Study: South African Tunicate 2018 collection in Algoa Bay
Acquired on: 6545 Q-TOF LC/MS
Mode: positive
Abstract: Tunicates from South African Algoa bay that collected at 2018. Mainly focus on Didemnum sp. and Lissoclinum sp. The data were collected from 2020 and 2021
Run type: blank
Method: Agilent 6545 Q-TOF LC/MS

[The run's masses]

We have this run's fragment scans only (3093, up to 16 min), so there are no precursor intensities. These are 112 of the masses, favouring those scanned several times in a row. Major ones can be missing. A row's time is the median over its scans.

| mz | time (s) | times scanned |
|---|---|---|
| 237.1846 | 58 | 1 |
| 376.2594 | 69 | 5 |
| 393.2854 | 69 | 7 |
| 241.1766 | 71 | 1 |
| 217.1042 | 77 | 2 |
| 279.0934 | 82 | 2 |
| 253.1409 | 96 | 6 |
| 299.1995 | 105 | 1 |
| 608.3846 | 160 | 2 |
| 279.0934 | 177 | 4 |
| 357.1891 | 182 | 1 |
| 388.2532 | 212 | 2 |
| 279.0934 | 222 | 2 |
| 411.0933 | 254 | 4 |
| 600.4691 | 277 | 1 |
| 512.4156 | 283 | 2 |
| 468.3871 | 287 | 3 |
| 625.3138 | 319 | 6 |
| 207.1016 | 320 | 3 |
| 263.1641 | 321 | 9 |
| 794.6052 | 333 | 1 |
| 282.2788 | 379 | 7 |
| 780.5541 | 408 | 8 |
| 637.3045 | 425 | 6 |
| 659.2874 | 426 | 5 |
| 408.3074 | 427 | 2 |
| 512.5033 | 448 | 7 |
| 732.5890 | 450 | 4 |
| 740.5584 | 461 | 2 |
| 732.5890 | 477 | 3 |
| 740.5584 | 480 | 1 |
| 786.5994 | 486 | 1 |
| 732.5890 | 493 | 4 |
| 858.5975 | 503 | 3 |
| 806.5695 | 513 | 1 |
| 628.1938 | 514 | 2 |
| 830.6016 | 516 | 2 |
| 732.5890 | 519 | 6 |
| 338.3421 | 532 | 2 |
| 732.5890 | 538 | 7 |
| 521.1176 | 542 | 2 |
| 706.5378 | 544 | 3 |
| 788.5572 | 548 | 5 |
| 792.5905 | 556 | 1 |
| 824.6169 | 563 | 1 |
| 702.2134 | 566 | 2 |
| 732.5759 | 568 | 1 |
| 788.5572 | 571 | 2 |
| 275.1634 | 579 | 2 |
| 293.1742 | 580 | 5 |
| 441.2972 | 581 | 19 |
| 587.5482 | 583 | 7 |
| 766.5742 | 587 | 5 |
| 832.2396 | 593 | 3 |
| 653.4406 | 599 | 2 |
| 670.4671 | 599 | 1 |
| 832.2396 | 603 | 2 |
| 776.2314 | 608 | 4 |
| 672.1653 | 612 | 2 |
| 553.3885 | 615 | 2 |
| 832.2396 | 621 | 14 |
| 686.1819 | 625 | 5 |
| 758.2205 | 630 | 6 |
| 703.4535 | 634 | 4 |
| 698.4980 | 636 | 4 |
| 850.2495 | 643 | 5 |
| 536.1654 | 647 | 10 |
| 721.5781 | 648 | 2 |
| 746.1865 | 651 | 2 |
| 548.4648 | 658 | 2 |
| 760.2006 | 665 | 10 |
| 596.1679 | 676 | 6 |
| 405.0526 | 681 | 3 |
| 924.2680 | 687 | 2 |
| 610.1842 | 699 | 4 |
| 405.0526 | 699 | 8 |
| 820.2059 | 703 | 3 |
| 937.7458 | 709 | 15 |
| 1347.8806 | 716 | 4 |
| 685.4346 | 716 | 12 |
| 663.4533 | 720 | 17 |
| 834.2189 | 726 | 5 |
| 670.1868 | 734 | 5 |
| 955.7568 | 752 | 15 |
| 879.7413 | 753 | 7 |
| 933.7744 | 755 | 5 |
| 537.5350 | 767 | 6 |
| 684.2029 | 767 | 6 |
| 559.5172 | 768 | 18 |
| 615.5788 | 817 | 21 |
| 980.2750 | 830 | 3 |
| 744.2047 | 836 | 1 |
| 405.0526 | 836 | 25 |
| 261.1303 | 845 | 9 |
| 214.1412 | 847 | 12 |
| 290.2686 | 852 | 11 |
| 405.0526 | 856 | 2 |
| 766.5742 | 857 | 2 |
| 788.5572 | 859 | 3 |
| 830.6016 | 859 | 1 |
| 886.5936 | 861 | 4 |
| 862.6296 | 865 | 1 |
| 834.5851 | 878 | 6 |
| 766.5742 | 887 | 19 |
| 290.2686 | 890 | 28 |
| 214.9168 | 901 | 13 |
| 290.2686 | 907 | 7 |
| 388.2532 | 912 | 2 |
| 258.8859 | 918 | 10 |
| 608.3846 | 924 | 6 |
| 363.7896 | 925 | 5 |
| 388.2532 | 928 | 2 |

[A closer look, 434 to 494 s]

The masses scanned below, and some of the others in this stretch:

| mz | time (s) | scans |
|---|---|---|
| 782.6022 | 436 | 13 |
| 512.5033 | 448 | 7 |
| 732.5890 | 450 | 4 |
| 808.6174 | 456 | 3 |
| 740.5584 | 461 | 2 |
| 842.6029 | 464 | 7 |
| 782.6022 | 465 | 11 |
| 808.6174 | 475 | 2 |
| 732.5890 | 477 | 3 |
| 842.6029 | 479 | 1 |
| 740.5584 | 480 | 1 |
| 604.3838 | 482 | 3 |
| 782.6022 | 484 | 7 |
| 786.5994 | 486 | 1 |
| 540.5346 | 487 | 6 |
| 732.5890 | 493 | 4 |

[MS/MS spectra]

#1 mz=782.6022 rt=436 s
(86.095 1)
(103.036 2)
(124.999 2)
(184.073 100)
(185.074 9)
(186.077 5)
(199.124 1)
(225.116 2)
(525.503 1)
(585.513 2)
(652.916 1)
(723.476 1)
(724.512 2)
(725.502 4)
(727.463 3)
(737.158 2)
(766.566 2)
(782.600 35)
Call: Tentative composition C45H85NO7P+.

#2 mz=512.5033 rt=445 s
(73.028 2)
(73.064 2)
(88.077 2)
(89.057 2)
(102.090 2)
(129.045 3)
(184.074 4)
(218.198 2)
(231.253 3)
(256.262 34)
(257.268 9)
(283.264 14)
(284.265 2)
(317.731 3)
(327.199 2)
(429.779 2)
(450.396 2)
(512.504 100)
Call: Assigned product ions: 283.264 C18H35O2+, 256.262 C16H34NO+. Composition C32H66NO3+; not identified further. Likely class: Fatty Acyls.

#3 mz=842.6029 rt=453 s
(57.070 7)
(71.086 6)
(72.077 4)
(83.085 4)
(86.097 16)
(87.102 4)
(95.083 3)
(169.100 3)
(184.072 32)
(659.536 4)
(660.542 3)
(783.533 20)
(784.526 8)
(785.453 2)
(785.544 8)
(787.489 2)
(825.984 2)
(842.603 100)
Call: Composition C48H86NNaO7P+; not identified further. Likely class: Glycerophospholipids.

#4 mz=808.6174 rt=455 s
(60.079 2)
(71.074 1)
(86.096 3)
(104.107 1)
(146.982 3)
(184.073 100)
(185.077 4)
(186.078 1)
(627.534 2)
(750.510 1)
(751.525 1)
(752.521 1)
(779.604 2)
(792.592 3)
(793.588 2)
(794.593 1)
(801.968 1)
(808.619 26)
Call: Tentative composition C47H87NO7P+.

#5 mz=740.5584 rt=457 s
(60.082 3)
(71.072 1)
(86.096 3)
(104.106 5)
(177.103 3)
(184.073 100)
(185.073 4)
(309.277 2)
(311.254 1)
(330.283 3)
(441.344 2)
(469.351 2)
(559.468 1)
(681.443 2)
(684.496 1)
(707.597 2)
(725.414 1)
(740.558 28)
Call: Assigned product ions: 184.073 C5H15NO4P+, 104.106 C5H14NO+. Level 3: PC O-34:4 | C42H78NO7P | [M+H]+.

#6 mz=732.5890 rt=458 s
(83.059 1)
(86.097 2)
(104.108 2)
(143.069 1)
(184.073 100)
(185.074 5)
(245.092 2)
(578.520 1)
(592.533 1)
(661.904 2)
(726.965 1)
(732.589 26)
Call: [M+H]+ of PC O-33:1, C41H82NO7P (rule-based lipid annotation).

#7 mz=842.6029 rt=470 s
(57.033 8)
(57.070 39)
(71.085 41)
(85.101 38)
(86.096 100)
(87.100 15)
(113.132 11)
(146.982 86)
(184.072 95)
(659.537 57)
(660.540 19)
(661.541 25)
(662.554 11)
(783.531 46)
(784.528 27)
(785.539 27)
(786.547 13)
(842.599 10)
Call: Precursor loses C3H9N to 783.531. Tentative composition C48H86NNaO7P+.

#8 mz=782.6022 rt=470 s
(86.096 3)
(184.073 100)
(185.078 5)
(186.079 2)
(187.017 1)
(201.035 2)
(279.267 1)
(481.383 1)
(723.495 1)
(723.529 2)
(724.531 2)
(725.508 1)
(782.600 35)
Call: Tentative composition C45H85NO7P+.

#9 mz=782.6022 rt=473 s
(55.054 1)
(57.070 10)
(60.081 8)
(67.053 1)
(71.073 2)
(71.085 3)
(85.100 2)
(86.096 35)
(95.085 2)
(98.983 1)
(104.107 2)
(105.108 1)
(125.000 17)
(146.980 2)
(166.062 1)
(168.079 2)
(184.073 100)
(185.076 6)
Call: Peaks explained: 184.073 C5H15NO4P+, 125.000 C2H6O4P+, 86.096 C5H12N+, 60.081 C3H10N+, 57.070 C4H9+. Tentative composition C45H85NO7P+.

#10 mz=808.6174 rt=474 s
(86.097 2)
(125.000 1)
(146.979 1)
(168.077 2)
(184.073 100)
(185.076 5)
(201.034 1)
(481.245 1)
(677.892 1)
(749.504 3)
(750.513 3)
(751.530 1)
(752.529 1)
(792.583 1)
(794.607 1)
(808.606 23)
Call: Tentative composition C47H87NO7P+. Likely class: Glycerophospholipids.

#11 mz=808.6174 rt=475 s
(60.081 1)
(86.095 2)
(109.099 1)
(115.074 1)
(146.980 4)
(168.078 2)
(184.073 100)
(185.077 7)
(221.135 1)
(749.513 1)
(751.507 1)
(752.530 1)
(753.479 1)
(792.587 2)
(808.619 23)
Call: Tentative composition C47H87NO7P+.

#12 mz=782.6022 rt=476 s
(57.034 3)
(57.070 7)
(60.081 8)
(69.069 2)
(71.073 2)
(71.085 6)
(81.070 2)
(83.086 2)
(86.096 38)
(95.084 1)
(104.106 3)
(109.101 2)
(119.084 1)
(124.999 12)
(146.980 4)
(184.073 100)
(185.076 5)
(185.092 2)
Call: Fragments: 184.073 C5H15NO4P+, 124.999 C2H6O4P+, 86.096 C5H12N+. Tentative composition C45H85NO7P+.

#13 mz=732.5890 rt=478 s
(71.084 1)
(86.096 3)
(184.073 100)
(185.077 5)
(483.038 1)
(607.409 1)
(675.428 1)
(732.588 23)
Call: Lipid: PC O-33:1 (C41H82NO7P, [M+H]+).

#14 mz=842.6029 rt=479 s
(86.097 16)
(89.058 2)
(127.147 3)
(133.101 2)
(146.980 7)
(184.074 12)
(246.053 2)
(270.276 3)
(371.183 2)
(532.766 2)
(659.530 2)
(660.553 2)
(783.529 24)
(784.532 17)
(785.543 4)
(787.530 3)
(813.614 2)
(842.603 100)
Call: Precursor loses C3H9N to 783.529. Assigned ions: 785.543 C45H79NaO7P+, 783.529 C45H77NaO7P+, 127.147 C9H19+, 86.097 C5H12N+. C48H86NNaO7P+; most likely C48H86NO7P as [M+Na]+. No structure assigned. Likely class: Glycerophospholipids.

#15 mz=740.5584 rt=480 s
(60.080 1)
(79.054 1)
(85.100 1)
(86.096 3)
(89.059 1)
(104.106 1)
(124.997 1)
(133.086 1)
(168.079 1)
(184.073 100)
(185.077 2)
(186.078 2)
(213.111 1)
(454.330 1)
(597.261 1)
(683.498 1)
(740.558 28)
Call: ether phosphatidylcholine; PC O-34:4; C42H78NO7P; [M+H]+.

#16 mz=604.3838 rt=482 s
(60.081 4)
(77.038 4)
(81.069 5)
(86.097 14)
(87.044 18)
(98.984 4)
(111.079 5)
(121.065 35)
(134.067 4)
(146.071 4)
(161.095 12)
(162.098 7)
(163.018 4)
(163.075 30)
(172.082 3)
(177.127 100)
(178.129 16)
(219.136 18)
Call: Peaks explained: 177.127 C12H17O+, 121.065 C8H9O+. [M+NH4]+ of C34H50O8; best candidate, uncertain: Cc1cc(CCC(=O)OCCOCCOCCOC(=O)CCc2cc(C)c(O)c(C(C)(C)C)c2)cc(C(C)(C)C)c1O.
Chance of each structure for C34H50O8 [M+NH4]+: Cc1cc(CCC(=O)OCCOCCOCCOC(=O)CCc2cc(C)c(O)c(C(C)(C)C)c2)cc(C(C)(C)C)c1O: 70% | Cc1cc(CCC(=O)OCCOCCOCCOC(=O)CCc2cc(C)c(O)c(C(C)(C)C)c2)cc(CC(C)C)c1O: 3% | other: 27%

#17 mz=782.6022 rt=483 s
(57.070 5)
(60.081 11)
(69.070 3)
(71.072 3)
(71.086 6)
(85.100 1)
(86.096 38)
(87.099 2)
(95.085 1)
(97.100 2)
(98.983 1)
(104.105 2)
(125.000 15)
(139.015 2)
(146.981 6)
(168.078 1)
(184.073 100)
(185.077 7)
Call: Assigned product ions: 184.073 C5H15NO4P+, 125.000 C2H6O4P+, 86.096 C5H12N+. Tentative composition C45H85NO7P+.

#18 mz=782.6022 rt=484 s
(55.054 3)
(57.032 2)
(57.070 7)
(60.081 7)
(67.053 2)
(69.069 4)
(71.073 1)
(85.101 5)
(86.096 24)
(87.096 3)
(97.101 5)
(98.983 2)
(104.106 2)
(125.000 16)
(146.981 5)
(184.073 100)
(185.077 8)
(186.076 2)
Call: Fragment formulas: 184.073 C5H15NO4P+, 125.000 C2H6O4P+, 86.096 C5H12N+. Tentative composition C45H85NO7P+.

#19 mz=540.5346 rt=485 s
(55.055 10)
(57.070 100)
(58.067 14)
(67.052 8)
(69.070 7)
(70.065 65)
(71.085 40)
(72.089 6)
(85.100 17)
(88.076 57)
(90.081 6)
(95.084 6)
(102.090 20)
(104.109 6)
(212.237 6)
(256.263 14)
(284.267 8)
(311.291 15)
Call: Tentative composition C34H70NO3+. A better scan would help confirm this.

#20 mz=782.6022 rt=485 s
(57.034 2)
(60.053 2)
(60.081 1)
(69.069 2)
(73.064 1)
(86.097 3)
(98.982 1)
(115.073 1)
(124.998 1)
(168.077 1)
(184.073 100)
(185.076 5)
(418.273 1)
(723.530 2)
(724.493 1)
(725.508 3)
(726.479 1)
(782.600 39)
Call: Tentative composition C45H85NO7P+.

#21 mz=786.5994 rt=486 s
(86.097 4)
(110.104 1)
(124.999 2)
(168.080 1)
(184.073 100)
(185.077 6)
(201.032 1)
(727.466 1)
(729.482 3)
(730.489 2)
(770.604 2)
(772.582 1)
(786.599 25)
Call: Fragments are those of a phosphatidylcholine. Mass fits PC 36:2, C44H84NO8P, as [M+H]+.

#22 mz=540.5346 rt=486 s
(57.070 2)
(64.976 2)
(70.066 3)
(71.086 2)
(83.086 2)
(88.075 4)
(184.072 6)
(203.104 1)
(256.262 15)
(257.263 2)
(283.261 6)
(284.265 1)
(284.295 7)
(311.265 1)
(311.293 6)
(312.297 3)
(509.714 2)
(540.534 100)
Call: Candidate ion formulas, none certain: C34H70NO3+ 0.93. The first would be C34H69NO3 as [M+H]+. Under C34H70NO3+: assigned product ions: 284.295 C18H38NO+, 256.262 C16H34NO+.

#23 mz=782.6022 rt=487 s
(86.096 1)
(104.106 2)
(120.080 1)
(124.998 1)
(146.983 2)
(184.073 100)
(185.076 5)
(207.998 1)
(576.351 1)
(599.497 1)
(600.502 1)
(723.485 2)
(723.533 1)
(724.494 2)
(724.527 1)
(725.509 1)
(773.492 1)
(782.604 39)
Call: Tentative composition C45H85NO7P+.

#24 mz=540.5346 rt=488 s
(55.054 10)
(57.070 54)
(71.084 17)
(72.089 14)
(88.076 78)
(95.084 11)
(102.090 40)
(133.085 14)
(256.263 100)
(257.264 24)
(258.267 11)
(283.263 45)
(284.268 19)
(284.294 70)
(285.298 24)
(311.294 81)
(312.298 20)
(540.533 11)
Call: Assigned ions: 311.294 C20H39O2+, 256.263 C16H34NO+, 88.076 C4H10NO+. Composition C34H70NO3+; not identified further. Likely class: Fatty Acyls.

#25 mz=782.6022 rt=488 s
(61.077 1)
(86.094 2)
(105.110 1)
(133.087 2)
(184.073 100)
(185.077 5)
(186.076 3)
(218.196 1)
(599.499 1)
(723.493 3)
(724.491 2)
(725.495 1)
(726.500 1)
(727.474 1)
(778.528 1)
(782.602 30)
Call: Tentative composition C45H85NO7P+. Another ion of the same compound would help confirm this.

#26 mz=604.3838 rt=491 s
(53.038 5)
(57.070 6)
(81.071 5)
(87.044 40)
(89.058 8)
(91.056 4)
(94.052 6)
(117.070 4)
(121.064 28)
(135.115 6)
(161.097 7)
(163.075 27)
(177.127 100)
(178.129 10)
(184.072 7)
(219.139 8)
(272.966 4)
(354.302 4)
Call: Assigned ions: 177.127 C12H17O+, 87.044 C4H7O2+. [M+NH4]+ of C34H50O8; best candidate, uncertain: Cc1cc(CCC(=O)OCCOCCOCCOC(=O)CCc2cc(C)c(O)c(C(C)(C)C)c2)cc(C(C)(C)C)c1O. Likely class: Benzene and substituted derivatives.
Chance of each structure for C34H50O8 [M+NH4]+: Cc1cc(CCC(=O)OCCOCCOCCOC(=O)CCc2cc(C)c(O)c(C(C)(C)C)c2)cc(C(C)(C)C)c1O: 69% | Cc1cc(CCC(=O)OCCOCCOCCOC(=O)CCc2cc(C)c(O)c(C(C)(C)C)c2)cc(CC(C)C)c1O: 3% | other: 28%

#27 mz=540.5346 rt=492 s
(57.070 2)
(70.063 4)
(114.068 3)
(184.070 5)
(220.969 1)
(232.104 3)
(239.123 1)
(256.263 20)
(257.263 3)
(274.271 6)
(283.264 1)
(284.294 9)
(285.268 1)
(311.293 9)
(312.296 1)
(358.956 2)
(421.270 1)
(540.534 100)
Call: Composition C34H70NO3+; not identified further. A better scan would help confirm this.
Chance of each structure for C34H69NO3 [M+H]+: 2-[dodecyl(2-hydroxyethyl)amino]ethyl octadecanoate, CCCCCCCCCCCCCCCCCC(=O)OCCN(CCO)CCCCCCCCCCCC: 4% | N-[(2S,3S,5S)-3,5-dihydroxyoctadecan-2-yl]hexadecanamide, CCCCCCCCCCCCCCCC(=O)NC(C)C(O)CC(O)CCCCCCCCCCCCC: 4% | other: 92%

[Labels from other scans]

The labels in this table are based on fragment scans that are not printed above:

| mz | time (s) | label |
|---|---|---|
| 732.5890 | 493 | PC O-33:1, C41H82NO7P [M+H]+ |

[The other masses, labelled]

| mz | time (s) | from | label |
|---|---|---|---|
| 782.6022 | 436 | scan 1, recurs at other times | tentatively C45H85NO7P+ (perhaps background, or a peak's tail) |
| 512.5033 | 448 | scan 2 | C32H66NO3+ |
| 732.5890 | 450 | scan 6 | PC O-33:1, C41H82NO7P [M+H]+ |
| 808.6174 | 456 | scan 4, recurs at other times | tentatively C47H87NO7P+ (perhaps background, or a peak's tail) |
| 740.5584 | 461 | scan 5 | PC O-34:4, C42H78NO7P [M+H]+ |
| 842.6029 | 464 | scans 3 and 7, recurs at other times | C48H86NNaO7P+ (perhaps background, or a peak's tail) |
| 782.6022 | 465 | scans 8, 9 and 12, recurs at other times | tentatively C45H85NO7P+ (perhaps background, or a peak's tail) |
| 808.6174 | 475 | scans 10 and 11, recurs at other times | tentatively C47H87NO7P+ (perhaps background, or a peak's tail) |
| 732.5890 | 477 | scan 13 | PC O-33:1, C41H82NO7P [M+H]+ |
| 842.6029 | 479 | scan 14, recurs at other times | probably C48H86NO7P [M+Na]+ (perhaps background, or a peak's tail) |
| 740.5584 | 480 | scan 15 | PC O-34:4, C42H78NO7P [M+H]+ |
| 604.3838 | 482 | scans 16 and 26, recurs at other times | tentatively Cc1cc(CCC(=O)OCCOCCOCCOC(=O)CCc2cc(C)c(O)c(C(C)(C)C)c2)cc(C(C)(C)C)c1O, C34H50O8 [M+NH4]+, usually a lab contaminant (perhaps background, or a peak's tail) |
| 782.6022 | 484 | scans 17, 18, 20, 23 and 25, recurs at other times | tentatively C45H85NO7P+ (perhaps background, or a peak's tail) |
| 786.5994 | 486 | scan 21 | PC 36:2, C44H84NO8P [M+H]+ |
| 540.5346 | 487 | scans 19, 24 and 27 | tentatively C34H70NO3+ |